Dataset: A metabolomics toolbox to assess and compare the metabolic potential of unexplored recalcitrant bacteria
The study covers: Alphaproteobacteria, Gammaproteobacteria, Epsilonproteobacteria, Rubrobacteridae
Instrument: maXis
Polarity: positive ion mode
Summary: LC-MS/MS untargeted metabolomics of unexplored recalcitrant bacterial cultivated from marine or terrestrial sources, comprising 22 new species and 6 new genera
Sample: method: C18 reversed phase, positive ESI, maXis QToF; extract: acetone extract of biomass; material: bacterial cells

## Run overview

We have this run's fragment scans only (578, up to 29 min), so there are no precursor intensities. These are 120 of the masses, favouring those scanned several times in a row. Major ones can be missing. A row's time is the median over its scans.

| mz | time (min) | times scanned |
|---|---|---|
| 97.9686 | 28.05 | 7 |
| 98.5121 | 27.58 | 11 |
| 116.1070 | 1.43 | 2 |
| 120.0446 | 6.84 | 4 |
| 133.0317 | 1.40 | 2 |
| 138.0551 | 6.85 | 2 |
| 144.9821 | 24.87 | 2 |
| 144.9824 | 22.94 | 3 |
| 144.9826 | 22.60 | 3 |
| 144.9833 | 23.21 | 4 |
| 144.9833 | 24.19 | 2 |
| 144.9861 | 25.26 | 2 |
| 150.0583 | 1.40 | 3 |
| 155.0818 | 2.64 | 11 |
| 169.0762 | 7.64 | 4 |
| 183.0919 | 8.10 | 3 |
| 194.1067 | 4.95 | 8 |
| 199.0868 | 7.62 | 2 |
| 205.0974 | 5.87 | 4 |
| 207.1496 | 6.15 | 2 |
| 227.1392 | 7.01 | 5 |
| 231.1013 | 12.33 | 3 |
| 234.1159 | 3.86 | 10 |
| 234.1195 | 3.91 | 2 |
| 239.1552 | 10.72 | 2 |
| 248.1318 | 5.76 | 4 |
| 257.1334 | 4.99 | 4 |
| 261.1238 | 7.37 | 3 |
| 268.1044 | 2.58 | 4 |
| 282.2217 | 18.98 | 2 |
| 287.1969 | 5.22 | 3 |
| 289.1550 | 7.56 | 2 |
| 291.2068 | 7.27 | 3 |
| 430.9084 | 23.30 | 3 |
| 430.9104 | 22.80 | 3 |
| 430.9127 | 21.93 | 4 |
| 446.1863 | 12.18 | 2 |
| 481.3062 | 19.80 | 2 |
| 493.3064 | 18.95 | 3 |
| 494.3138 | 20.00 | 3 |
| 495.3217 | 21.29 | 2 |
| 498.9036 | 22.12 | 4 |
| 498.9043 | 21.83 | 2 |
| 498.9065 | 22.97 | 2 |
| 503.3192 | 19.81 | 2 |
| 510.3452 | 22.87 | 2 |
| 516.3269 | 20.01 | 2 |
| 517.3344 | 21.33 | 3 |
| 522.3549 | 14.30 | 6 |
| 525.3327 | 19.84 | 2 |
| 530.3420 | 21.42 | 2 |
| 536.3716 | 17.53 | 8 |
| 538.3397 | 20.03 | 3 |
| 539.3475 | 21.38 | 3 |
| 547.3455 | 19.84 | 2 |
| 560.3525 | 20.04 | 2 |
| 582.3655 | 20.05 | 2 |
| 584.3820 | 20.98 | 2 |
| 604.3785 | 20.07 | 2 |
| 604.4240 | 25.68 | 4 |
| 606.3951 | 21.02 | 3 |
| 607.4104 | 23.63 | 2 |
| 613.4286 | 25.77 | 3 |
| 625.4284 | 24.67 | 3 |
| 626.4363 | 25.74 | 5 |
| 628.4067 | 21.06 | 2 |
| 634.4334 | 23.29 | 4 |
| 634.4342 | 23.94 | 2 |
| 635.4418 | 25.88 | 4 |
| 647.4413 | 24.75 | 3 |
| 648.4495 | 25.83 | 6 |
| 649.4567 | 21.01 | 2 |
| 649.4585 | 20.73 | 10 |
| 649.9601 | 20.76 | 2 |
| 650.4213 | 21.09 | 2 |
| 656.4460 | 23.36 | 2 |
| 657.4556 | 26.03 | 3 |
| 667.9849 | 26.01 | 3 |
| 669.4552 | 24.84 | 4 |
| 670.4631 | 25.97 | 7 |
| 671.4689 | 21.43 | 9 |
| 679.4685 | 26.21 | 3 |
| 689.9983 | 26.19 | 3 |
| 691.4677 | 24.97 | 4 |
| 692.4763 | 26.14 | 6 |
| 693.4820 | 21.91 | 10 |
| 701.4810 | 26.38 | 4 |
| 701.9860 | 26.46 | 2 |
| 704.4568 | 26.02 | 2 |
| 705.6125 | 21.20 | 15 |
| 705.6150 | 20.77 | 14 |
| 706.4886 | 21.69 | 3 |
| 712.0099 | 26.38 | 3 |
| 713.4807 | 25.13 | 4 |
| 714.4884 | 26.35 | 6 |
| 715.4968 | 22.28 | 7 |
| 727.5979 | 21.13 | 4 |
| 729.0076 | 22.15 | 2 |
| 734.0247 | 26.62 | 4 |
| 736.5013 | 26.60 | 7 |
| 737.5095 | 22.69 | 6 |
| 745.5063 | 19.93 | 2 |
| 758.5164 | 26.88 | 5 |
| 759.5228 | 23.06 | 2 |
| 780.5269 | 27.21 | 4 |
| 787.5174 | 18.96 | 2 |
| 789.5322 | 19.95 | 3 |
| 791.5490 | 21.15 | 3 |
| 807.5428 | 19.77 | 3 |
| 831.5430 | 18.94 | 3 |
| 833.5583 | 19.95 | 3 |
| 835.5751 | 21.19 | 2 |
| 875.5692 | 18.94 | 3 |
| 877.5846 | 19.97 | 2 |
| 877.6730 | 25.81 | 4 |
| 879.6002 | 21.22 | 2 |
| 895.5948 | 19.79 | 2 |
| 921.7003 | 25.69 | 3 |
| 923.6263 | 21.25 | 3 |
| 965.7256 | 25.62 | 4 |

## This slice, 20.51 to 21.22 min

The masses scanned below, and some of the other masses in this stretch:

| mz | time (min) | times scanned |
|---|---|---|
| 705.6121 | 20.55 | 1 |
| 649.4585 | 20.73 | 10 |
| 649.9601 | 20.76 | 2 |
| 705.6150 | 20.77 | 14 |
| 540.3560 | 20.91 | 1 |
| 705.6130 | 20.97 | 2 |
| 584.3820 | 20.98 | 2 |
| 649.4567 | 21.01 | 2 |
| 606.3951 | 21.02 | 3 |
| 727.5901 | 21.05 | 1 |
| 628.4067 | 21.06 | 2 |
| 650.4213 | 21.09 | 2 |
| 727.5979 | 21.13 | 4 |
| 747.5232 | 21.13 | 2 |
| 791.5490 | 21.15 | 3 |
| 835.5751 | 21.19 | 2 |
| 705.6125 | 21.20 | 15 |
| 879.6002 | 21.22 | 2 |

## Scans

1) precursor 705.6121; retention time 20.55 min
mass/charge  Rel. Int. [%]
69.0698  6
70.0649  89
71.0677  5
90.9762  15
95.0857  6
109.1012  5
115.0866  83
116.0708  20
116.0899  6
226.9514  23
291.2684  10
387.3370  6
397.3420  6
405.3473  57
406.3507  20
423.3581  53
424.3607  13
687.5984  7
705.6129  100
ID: C43H81N2O5+; most likely C43H80N2O5 as [M+H]+. No structure assigned. Estimated probability 0.95. Likely class: Carboxylic acids and derivatives.
Structure candidates for C43H80N2O5 [M+H]+, most likely first: 16% CCCCCCCCC=CCCCCCCCC(=O)OC(CCCCCCCC=CCCCCCCCC)CC(=O)NC(CCCN)C(=O)O (in silico); 84% other
Fragment ions: 705.6129 C43H81N2O5+ precursor; 423.3581 C25H47N2O3+; 405.3473 C25H45N2O2+; 397.3420 C23H45N2O3+; 387.3370 C25H43N2O+; 291.2684 C20H35O+; 116.0708 C5H10NO2+; 115.0866 C5H11N2O+; 109.1012 C8H13+; 95.0857 C7H11+; 70.0649 C4H8N+; 69.0698 C5H9+

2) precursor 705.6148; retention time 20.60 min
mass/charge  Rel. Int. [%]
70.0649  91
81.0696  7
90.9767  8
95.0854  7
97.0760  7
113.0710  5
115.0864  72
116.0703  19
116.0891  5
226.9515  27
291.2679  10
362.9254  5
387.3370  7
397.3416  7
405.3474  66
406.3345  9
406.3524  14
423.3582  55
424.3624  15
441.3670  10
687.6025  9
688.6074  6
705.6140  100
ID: C43H81N2O5+; most likely C43H80N2O5 as [M+H]+. No structure assigned. Estimated probability 0.95. Likely class: Carboxylic acids and derivatives.
Structure candidates for C43H80N2O5 [M+H]+, most likely first: 16% CCCCCCCCC=CCCCCCCCC(=O)OC(CCCCCCCC=CCCCCCCCC)CC(=O)NC(CCCN)C(=O)O (in silico); 84% other
Fragment ions: 705.6140 C43H81N2O5+ precursor; 687.6025 C43H79N2O4+; 441.3670 C25H49N2O4+; 423.3582 C25H47N2O3+; 405.3474 C25H45N2O2+; 397.3416 C23H45N2O3+; 387.3370 C25H43N2O+; 291.2679 C20H35O+; 116.0703 C5H10NO2+; 115.0864 C5H11N2O+; 113.0710 C5H9N2O+; 97.0760 C5H9N2+; 95.0854 C7H11+; 81.0696 C6H9+; 70.0649 C4H8N+

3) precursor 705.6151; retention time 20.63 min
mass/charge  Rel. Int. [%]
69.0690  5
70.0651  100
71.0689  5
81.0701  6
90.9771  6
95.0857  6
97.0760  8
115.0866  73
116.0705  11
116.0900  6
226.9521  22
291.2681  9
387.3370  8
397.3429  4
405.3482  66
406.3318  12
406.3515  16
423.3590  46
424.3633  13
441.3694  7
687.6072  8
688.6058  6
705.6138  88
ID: C43H81N2O5+; most likely C43H80N2O5 as [M+H]+. No structure assigned. Estimated probability 0.96. Likely class: Carboxylic acids and derivatives.
Structure candidates for C43H80N2O5 [M+H]+, most likely first: 16% CCCCCCCCC=CCCCCCCCC(=O)OC(CCCCCCCC=CCCCCCCCC)CC(=O)NC(CCCN)C(=O)O (in silico); 84% other
Fragment ions: 705.6138 C43H81N2O5+ precursor; 687.6072 C43H79N2O4+; 441.3694 C25H49N2O4+; 423.3590 C25H47N2O3+; 406.3318 C25H44NO3+; 405.3482 C25H45N2O2+; 397.3429 C23H45N2O3+; 387.3370 C25H43N2O+; 291.2681 C20H35O+; 116.0705 C5H10NO2+; 115.0866 C5H11N2O+; 97.0760 C5H9N2+; 95.0857 C7H11+; 81.0701 C6H9+; 70.0651 C4H8N+; 69.0690 C5H9+

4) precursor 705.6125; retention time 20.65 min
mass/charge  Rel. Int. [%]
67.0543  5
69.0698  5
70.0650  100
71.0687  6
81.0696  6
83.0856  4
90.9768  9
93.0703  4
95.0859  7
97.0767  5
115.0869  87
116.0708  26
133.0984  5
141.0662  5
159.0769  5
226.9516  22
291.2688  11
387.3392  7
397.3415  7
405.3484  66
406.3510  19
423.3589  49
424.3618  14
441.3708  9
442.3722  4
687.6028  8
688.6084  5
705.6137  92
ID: C43H81N2O5+; most likely C43H80N2O5 as [M+H]+. No structure assigned. Estimated probability 0.97. Likely class: Carboxylic acids and derivatives.
Structure candidates for C43H80N2O5 [M+H]+, most likely first: 16% CCCCCCCCC=CCCCCCCCC(=O)OC(CCCCCCCC=CCCCCCCCC)CC(=O)NC(CCCN)C(=O)O (in silico); 84% other
Fragment ions: 705.6137 C43H81N2O5+ precursor; 687.6028 C43H79N2O4+; 441.3708 C25H49N2O4+; 423.3589 C25H47N2O3+; 405.3484 C25H45N2O2+; 397.3415 C23H45N2O3+; 387.3392 C25H43N2O+; 291.2688 C20H35O+; 159.0769 C6H11N2O3+; 141.0662 C6H9N2O2+; 116.0708 C5H10NO2+; 115.0869 C5H11N2O+; 97.0767 C5H9N2+; 95.0859 C7H11+; 93.0703 C7H9+; 83.0856 C6H11+; 81.0696 C6H9+; 70.0650 C4H8N+; 69.0698 C5H9+; 67.0543 C5H7+

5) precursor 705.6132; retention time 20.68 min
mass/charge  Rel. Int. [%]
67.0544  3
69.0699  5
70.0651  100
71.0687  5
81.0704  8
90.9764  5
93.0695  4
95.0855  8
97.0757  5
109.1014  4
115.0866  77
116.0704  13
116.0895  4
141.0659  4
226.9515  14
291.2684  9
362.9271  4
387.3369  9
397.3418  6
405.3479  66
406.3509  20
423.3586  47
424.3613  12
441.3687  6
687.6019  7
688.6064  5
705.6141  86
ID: C43H81N2O5+; most likely C43H80N2O5 as [M+H]+. No structure assigned. Estimated probability 0.97. Likely class: Carboxylic acids and derivatives.
Structure candidates for C43H80N2O5 [M+H]+, most likely first: 16% CCCCCCCCC=CCCCCCCCC(=O)OC(CCCCCCCC=CCCCCCCCC)CC(=O)NC(CCCN)C(=O)O (in silico); 84% other
Fragment ions: 705.6141 C43H81N2O5+ precursor; 687.6019 C43H79N2O4+; 441.3687 C25H49N2O4+; 423.3586 C25H47N2O3+; 405.3479 C25H45N2O2+; 397.3418 C23H45N2O3+; 387.3369 C25H43N2O+; 291.2684 C20H35O+; 141.0659 C6H9N2O2+; 116.0704 C5H10NO2+; 115.0866 C5H11N2O+; 109.1014 C8H13+; 97.0757 C5H9N2+; 95.0855 C7H11+; 93.0695 C7H9+; 81.0704 C6H9+; 70.0651 C4H8N+; 69.0699 C5H9+

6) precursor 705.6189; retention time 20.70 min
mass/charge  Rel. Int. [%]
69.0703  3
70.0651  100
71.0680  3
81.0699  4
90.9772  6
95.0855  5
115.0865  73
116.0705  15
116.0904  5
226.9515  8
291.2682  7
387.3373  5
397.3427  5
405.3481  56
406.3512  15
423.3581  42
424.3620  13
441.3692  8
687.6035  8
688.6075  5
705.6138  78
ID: C43H81N2O5+; most likely C43H80N2O5 as [M+H]+. No structure assigned. Estimated probability 0.97. Likely class: Carboxylic acids and derivatives.
Structure candidates for C43H80N2O5 [M+H]+, most likely first: 16% CCCCCCCCC=CCCCCCCCC(=O)OC(CCCCCCCC=CCCCCCCCC)CC(=O)NC(CCCN)C(=O)O (in silico); 84% other
Fragment ions: 705.6138 C43H81N2O5+ precursor; 687.6035 C43H79N2O4+; 441.3692 C25H49N2O4+; 423.3581 C25H47N2O3+; 405.3481 C25H45N2O2+; 397.3427 C23H45N2O3+; 387.3373 C25H43N2O+; 291.2682 C20H35O+; 116.0705 C5H10NO2+; 115.0865 C5H11N2O+; 95.0855 C7H11+; 81.0699 C6H9+; 70.0651 C4H8N+

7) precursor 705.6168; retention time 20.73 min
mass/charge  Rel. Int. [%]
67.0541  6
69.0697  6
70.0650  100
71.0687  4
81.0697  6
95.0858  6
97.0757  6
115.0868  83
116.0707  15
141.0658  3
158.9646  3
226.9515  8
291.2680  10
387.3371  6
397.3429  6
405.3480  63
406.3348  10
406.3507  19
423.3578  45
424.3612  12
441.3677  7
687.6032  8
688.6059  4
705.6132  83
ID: C43H81N2O5+; most likely C43H80N2O5 as [M+H]+. No structure assigned. Estimated probability 0.96. Likely class: Carboxylic acids and derivatives.
Structure candidates for C43H80N2O5 [M+H]+, most likely first: 16% CCCCCCCCC=CCCCCCCCC(=O)OC(CCCCCCCC=CCCCCCCCC)CC(=O)NC(CCCN)C(=O)O (in silico); 84% other
Fragment ions: 705.6132 C43H81N2O5+ precursor; 687.6032 C43H79N2O4+; 441.3677 C25H49N2O4+; 423.3578 C25H47N2O3+; 405.3480 C25H45N2O2+; 397.3429 C23H45N2O3+; 387.3371 C25H43N2O+; 291.2680 C20H35O+; 116.0707 C5H10NO2+; 115.0868 C5H11N2O+; 97.0757 C5H9N2+; 95.0858 C7H11+; 81.0697 C6H9+; 70.0650 C4H8N+; 69.0697 C5H9+; 67.0541 C5H7+

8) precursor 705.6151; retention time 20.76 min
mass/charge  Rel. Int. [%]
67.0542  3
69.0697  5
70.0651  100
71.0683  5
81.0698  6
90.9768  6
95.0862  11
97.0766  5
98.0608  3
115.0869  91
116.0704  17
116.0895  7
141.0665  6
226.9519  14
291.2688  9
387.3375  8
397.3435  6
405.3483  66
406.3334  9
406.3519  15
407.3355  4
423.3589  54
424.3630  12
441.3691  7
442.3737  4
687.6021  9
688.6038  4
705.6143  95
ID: C43H81N2O5+; most likely C43H80N2O5 as [M+H]+. No structure assigned. Estimated probability 0.97. Likely class: Carboxylic acids and derivatives.
Structure candidates for C43H80N2O5 [M+H]+, most likely first: 16% CCCCCCCCC=CCCCCCCCC(=O)OC(CCCCCCCC=CCCCCCCCC)CC(=O)NC(CCCN)C(=O)O (in silico); 84% other
Fragment ions: 705.6143 C43H81N2O5+ precursor; 687.6021 C43H79N2O4+; 441.3691 C25H49N2O4+; 423.3589 C25H47N2O3+; 406.3334 C25H44NO3+; 405.3483 C25H45N2O2+; 397.3435 C23H45N2O3+; 387.3375 C25H43N2O+; 291.2688 C20H35O+; 141.0665 C6H9N2O2+; 116.0704 C5H10NO2+; 115.0869 C5H11N2O+; 97.0766 C5H9N2+; 95.0862 C7H11+; 81.0698 C6H9+; 70.0651 C4H8N+; 69.0697 C5H9+

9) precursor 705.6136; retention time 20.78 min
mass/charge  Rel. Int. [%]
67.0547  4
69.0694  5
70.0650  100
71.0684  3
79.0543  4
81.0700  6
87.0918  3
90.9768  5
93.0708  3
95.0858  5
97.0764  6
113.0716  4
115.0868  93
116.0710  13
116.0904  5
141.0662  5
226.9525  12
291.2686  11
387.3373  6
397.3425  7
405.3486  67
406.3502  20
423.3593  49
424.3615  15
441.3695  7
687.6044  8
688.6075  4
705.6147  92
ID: C43H81N2O5+; most likely C43H80N2O5 as [M+H]+. No structure assigned. Estimated probability 0.97. Likely class: Carboxylic acids and derivatives.
Structure candidates for C43H80N2O5 [M+H]+, most likely first: 16% CCCCCCCCC=CCCCCCCCC(=O)OC(CCCCCCCC=CCCCCCCCC)CC(=O)NC(CCCN)C(=O)O (in silico); 84% other
Fragment ions: 705.6147 C43H81N2O5+ precursor; 687.6044 C43H79N2O4+; 441.3695 C25H49N2O4+; 423.3593 C25H47N2O3+; 405.3486 C25H45N2O2+; 397.3425 C23H45N2O3+; 387.3373 C25H43N2O+; 291.2686 C20H35O+; 141.0662 C6H9N2O2+; 116.0710 C5H10NO2+; 115.0868 C5H11N2O+; 97.0764 C5H9N2+; 95.0858 C7H11+; 81.0700 C6H9+; 70.0650 C4H8N+; 69.0694 C5H9+

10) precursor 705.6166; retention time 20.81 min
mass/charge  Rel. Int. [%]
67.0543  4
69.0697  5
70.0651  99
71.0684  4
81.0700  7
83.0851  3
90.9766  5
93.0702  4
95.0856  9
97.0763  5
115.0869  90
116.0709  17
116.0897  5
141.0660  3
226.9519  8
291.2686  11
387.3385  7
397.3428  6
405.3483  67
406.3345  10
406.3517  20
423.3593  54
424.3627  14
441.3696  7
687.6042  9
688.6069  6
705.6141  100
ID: C43H81N2O5+; most likely C43H80N2O5 as [M+H]+. No structure assigned. Estimated probability 0.97. Likely class: Carboxylic acids and derivatives.
Structure candidates for C43H80N2O5 [M+H]+, most likely first: 16% CCCCCCCCC=CCCCCCCCC(=O)OC(CCCCCCCC=CCCCCCCCC)CC(=O)NC(CCCN)C(=O)O (in silico); 84% other
Fragment ions: 705.6141 C43H81N2O5+ precursor; 687.6042 C43H79N2O4+; 441.3696 C25H49N2O4+; 423.3593 C25H47N2O3+; 405.3483 C25H45N2O2+; 397.3428 C23H45N2O3+; 387.3385 C25H43N2O+; 291.2686 C20H35O+; 116.0709 C5H10NO2+; 115.0869 C5H11N2O+; 97.0763 C5H9N2+; 95.0856 C7H11+; 93.0702 C7H9+; 81.0700 C6H9+; 70.0651 C4H8N+; 69.0697 C5H9+

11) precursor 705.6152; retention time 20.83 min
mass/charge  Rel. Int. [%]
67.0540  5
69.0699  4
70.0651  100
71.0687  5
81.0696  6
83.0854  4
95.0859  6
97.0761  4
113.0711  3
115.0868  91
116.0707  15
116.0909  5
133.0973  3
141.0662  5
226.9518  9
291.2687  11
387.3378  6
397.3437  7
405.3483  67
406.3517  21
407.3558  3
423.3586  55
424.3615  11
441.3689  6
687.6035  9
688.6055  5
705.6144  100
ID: C43H81N2O5+; most likely C43H80N2O5 as [M+H]+. No structure assigned. Estimated probability 0.97. Likely class: Carboxylic acids and derivatives.
Structure candidates for C43H80N2O5 [M+H]+, most likely first: 16% CCCCCCCCC=CCCCCCCCC(=O)OC(CCCCCCCC=CCCCCCCCC)CC(=O)NC(CCCN)C(=O)O (in silico); 84% other
Fragment ions: 705.6144 C43H81N2O5+ precursor; 687.6035 C43H79N2O4+; 441.3689 C25H49N2O4+; 423.3586 C25H47N2O3+; 405.3483 C25H45N2O2+; 397.3437 C23H45N2O3+; 387.3378 C25H43N2O+; 291.2687 C20H35O+; 141.0662 C6H9N2O2+; 116.0707 C5H10NO2+; 115.0868 C5H11N2O+; 97.0761 C5H9N2+; 95.0859 C7H11+; 83.0854 C6H11+; 81.0696 C6H9+; 70.0651 C4H8N+; 69.0699 C5H9+; 67.0540 C5H7+

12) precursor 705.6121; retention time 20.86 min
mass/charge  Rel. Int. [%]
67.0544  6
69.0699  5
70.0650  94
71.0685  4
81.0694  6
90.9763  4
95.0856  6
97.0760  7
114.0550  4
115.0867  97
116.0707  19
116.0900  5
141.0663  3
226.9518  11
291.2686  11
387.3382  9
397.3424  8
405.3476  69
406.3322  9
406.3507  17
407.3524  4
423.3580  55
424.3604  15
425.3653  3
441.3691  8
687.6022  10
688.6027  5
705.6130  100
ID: C43H81N2O5+; most likely C43H80N2O5 as [M+H]+. No structure assigned. Estimated probability 0.97.
Structure candidates for C43H80N2O5 [M+H]+, most likely first: 16% CCCCCCCCC=CCCCCCCCC(=O)OC(CCCCCCCC=CCCCCCCCC)CC(=O)NC(CCCN)C(=O)O (in silico); 84% other
Fragment ions: 705.6130 C43H81N2O5+ precursor; 687.6022 C43H79N2O4+; 441.3691 C25H49N2O4+; 423.3580 C25H47N2O3+; 406.3322 C25H44NO3+; 405.3476 C25H45N2O2+; 397.3424 C23H45N2O3+; 387.3382 C25H43N2O+; 291.2686 C20H35O+; 116.0707 C5H10NO2+; 115.0867 C5H11N2O+; 97.0760 C5H9N2+; 95.0856 C7H11+; 81.0694 C6H9+; 70.0650 C4H8N+; 69.0699 C5H9+; 67.0544 C5H7+

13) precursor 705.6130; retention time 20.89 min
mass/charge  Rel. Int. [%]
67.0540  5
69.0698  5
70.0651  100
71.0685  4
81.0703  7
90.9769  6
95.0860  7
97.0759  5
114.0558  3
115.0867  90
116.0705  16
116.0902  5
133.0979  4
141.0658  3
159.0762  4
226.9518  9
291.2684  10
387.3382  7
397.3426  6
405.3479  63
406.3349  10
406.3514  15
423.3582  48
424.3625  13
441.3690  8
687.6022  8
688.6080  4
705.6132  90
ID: C43H81N2O5+; most likely C43H80N2O5 as [M+H]+. No structure assigned. Estimated probability 0.97.
Structure candidates for C43H80N2O5 [M+H]+, most likely first: 16% CCCCCCCCC=CCCCCCCCC(=O)OC(CCCCCCCC=CCCCCCCCC)CC(=O)NC(CCCN)C(=O)O (in silico); 84% other
Fragment ions: 705.6132 C43H81N2O5+ precursor; 687.6022 C43H79N2O4+; 441.3690 C25H49N2O4+; 423.3582 C25H47N2O3+; 405.3479 C25H45N2O2+; 397.3426 C23H45N2O3+; 387.3382 C25H43N2O+; 291.2684 C20H35O+; 116.0705 C5H10NO2+; 115.0867 C5H11N2O+; 97.0759 C5H9N2+; 95.0860 C7H11+; 81.0703 C6H9+; 70.0651 C4H8N+; 69.0698 C5H9+; 67.0540 C5H7+

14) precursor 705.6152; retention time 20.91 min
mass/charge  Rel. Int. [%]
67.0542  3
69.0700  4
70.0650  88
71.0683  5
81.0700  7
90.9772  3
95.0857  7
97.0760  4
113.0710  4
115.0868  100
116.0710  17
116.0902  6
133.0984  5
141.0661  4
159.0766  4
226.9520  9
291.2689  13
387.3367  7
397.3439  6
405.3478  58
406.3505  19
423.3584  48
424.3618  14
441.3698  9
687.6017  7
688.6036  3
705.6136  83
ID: C43H81N2O5+; most likely C43H80N2O5 as [M+H]+. No structure assigned. Estimated probability 0.97. Likely class: Carboxylic acids and derivatives.
Structure candidates for C43H80N2O5 [M+H]+, most likely first: 16% CCCCCCCCC=CCCCCCCCC(=O)OC(CCCCCCCC=CCCCCCCCC)CC(=O)NC(CCCN)C(=O)O (in silico); 84% other
Fragment ions: 705.6136 C43H81N2O5+ precursor; 687.6017 C43H79N2O4+; 441.3698 C25H49N2O4+; 423.3584 C25H47N2O3+; 405.3478 C25H45N2O2+; 397.3439 C23H45N2O3+; 387.3367 C25H43N2O+; 291.2689 C20H35O+; 141.0661 C6H9N2O2+; 116.0710 C5H10NO2+; 115.0868 C5H11N2O+; 97.0760 C5H9N2+; 95.0857 C7H11+; 81.0700 C6H9+; 70.0650 C4H8N+

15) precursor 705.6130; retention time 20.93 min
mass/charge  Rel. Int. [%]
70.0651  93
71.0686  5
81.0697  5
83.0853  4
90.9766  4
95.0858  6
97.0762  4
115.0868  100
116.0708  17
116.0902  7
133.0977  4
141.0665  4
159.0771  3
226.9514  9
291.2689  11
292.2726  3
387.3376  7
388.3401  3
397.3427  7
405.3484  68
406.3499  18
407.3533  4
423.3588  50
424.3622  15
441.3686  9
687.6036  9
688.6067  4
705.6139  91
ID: C43H81N2O5+; most likely C43H80N2O5 as [M+H]+. No structure assigned. Estimated probability 0.97. Likely class: Carboxylic acids and derivatives.
Structure candidates for C43H80N2O5 [M+H]+, most likely first: 16% CCCCCCCCC=CCCCCCCCC(=O)OC(CCCCCCCC=CCCCCCCCC)CC(=O)NC(CCCN)C(=O)O (in silico); 84% other
Fragment ions: 705.6139 C43H81N2O5+ precursor; 687.6036 C43H79N2O4+; 441.3686 C25H49N2O4+; 423.3588 C25H47N2O3+; 405.3484 C25H45N2O2+; 397.3427 C23H45N2O3+; 387.3376 C25H43N2O+; 291.2689 C20H35O+; 116.0708 C5H10NO2+; 115.0868 C5H11N2O+; 95.0858 C7H11+; 81.0697 C6H9+; 70.0651 C4H8N+

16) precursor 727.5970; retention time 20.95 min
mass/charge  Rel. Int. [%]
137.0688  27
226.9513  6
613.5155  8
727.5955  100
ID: C43H80N2NaO5+; most likely C43H80N2O5 as [M+Na]+. No structure assigned. Estimated probability 0.90. Likely class: Carboxylic acids and derivatives. Another ion of the same compound would help confirm this.
Fragment ions: 727.5955 C43H80N2NaO5+ precursor; 613.5155 C38H70NaO4+; 137.0688 C5H10N2NaO+

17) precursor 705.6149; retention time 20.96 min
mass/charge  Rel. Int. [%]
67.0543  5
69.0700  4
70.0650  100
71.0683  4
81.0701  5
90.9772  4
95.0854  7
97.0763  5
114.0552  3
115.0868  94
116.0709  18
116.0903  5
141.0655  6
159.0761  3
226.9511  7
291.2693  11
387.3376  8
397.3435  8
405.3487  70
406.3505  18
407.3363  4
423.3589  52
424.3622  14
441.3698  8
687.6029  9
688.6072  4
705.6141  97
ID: C43H81N2O5+; most likely C43H80N2O5 as [M+H]+. No structure assigned. Estimated probability 0.97. Likely class: Carboxylic acids and derivatives.
Structure candidates for C43H80N2O5 [M+H]+, most likely first: 16% CCCCCCCCC=CCCCCCCCC(=O)OC(CCCCCCCC=CCCCCCCCC)CC(=O)NC(CCCN)C(=O)O (in silico); 84% other
Fragment ions: 705.6141 C43H81N2O5+ precursor; 687.6029 C43H79N2O4+; 441.3698 C25H49N2O4+; 423.3589 C25H47N2O3+; 405.3487 C25H45N2O2+; 397.3435 C23H45N2O3+; 387.3376 C25H43N2O+; 291.2693 C20H35O+; 141.0655 C6H9N2O2+; 116.0709 C5H10NO2+; 115.0868 C5H11N2O+; 97.0763 C5H9N2+; 95.0854 C7H11+; 81.0701 C6H9+; 70.0650 C4H8N+; 67.0543 C5H7+

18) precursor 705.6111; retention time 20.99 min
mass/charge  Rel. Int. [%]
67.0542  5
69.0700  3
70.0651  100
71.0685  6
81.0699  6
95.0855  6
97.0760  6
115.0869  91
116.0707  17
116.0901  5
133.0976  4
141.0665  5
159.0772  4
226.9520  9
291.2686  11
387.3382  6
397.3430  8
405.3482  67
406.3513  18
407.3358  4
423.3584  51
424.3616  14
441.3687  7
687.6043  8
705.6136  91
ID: C43H81N2O5+; most likely C43H80N2O5 as [M+H]+. No structure assigned. Estimated probability 0.97. Likely class: Carboxylic acids and derivatives.
Structure candidates for C43H80N2O5 [M+H]+, most likely first: 16% CCCCCCCCC=CCCCCCCCC(=O)OC(CCCCCCCC=CCCCCCCCC)CC(=O)NC(CCCN)C(=O)O (in silico); 84% other
Fragment ions: 705.6136 C43H81N2O5+ precursor; 687.6043 C43H79N2O4+; 441.3687 C25H49N2O4+; 423.3584 C25H47N2O3+; 405.3482 C25H45N2O2+; 397.3430 C23H45N2O3+; 387.3382 C25H43N2O+; 291.2686 C20H35O+; 159.0772 C6H11N2O3+; 141.0665 C6H9N2O2+; 116.0707 C5H10NO2+; 115.0869 C5H11N2O+; 97.0760 C5H9N2+; 95.0855 C7H11+; 81.0699 C6H9+; 70.0651 C4H8N+; 67.0542 C5H7+

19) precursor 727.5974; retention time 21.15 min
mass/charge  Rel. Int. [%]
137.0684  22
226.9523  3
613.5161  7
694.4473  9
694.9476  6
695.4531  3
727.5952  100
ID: C43H80N2NaO5+; most likely C43H80N2O5 as [M+Na]+. No structure assigned. Estimated probability 0.90. Likely class: Carboxylic acids and derivatives. Another ion of the same compound would help confirm this.
Fragment ions: 727.5952 C43H80N2NaO5+ precursor; 613.5161 C38H70NaO4+; 137.0684 C5H10N2NaO+

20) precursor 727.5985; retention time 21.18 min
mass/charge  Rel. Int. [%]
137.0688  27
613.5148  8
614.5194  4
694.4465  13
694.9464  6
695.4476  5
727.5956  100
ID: C43H80N2NaO5+; most likely C43H80N2O5 as [M+Na]+. No structure assigned. Estimated probability 0.90. Likely class: Carboxylic acids and derivatives. Another ion of the same compound would help confirm this.
Fragment ions: 727.5956 C43H80N2NaO5+ precursor; 613.5148 C38H70NaO4+; 137.0688 C5H10N2NaO+

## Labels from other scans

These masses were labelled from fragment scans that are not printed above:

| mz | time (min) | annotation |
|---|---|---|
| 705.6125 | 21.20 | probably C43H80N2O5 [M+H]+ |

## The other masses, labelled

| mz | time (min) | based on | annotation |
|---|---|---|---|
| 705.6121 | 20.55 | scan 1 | probably C43H80N2O5 [M+H]+ |
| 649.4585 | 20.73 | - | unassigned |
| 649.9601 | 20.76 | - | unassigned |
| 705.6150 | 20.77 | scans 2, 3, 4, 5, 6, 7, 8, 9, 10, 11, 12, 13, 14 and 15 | probably C43H80N2O5 [M+H]+ |
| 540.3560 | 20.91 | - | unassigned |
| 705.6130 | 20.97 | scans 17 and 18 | probably C43H80N2O5 [M+H]+ |
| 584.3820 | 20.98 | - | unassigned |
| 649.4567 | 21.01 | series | probably an ethoxylated polymer, in a series with steps of C2H4O |
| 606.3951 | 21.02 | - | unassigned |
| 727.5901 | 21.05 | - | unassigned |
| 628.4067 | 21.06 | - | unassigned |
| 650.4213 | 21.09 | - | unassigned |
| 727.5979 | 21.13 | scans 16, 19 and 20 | probably C43H80N2O5 [M+Na]+ |
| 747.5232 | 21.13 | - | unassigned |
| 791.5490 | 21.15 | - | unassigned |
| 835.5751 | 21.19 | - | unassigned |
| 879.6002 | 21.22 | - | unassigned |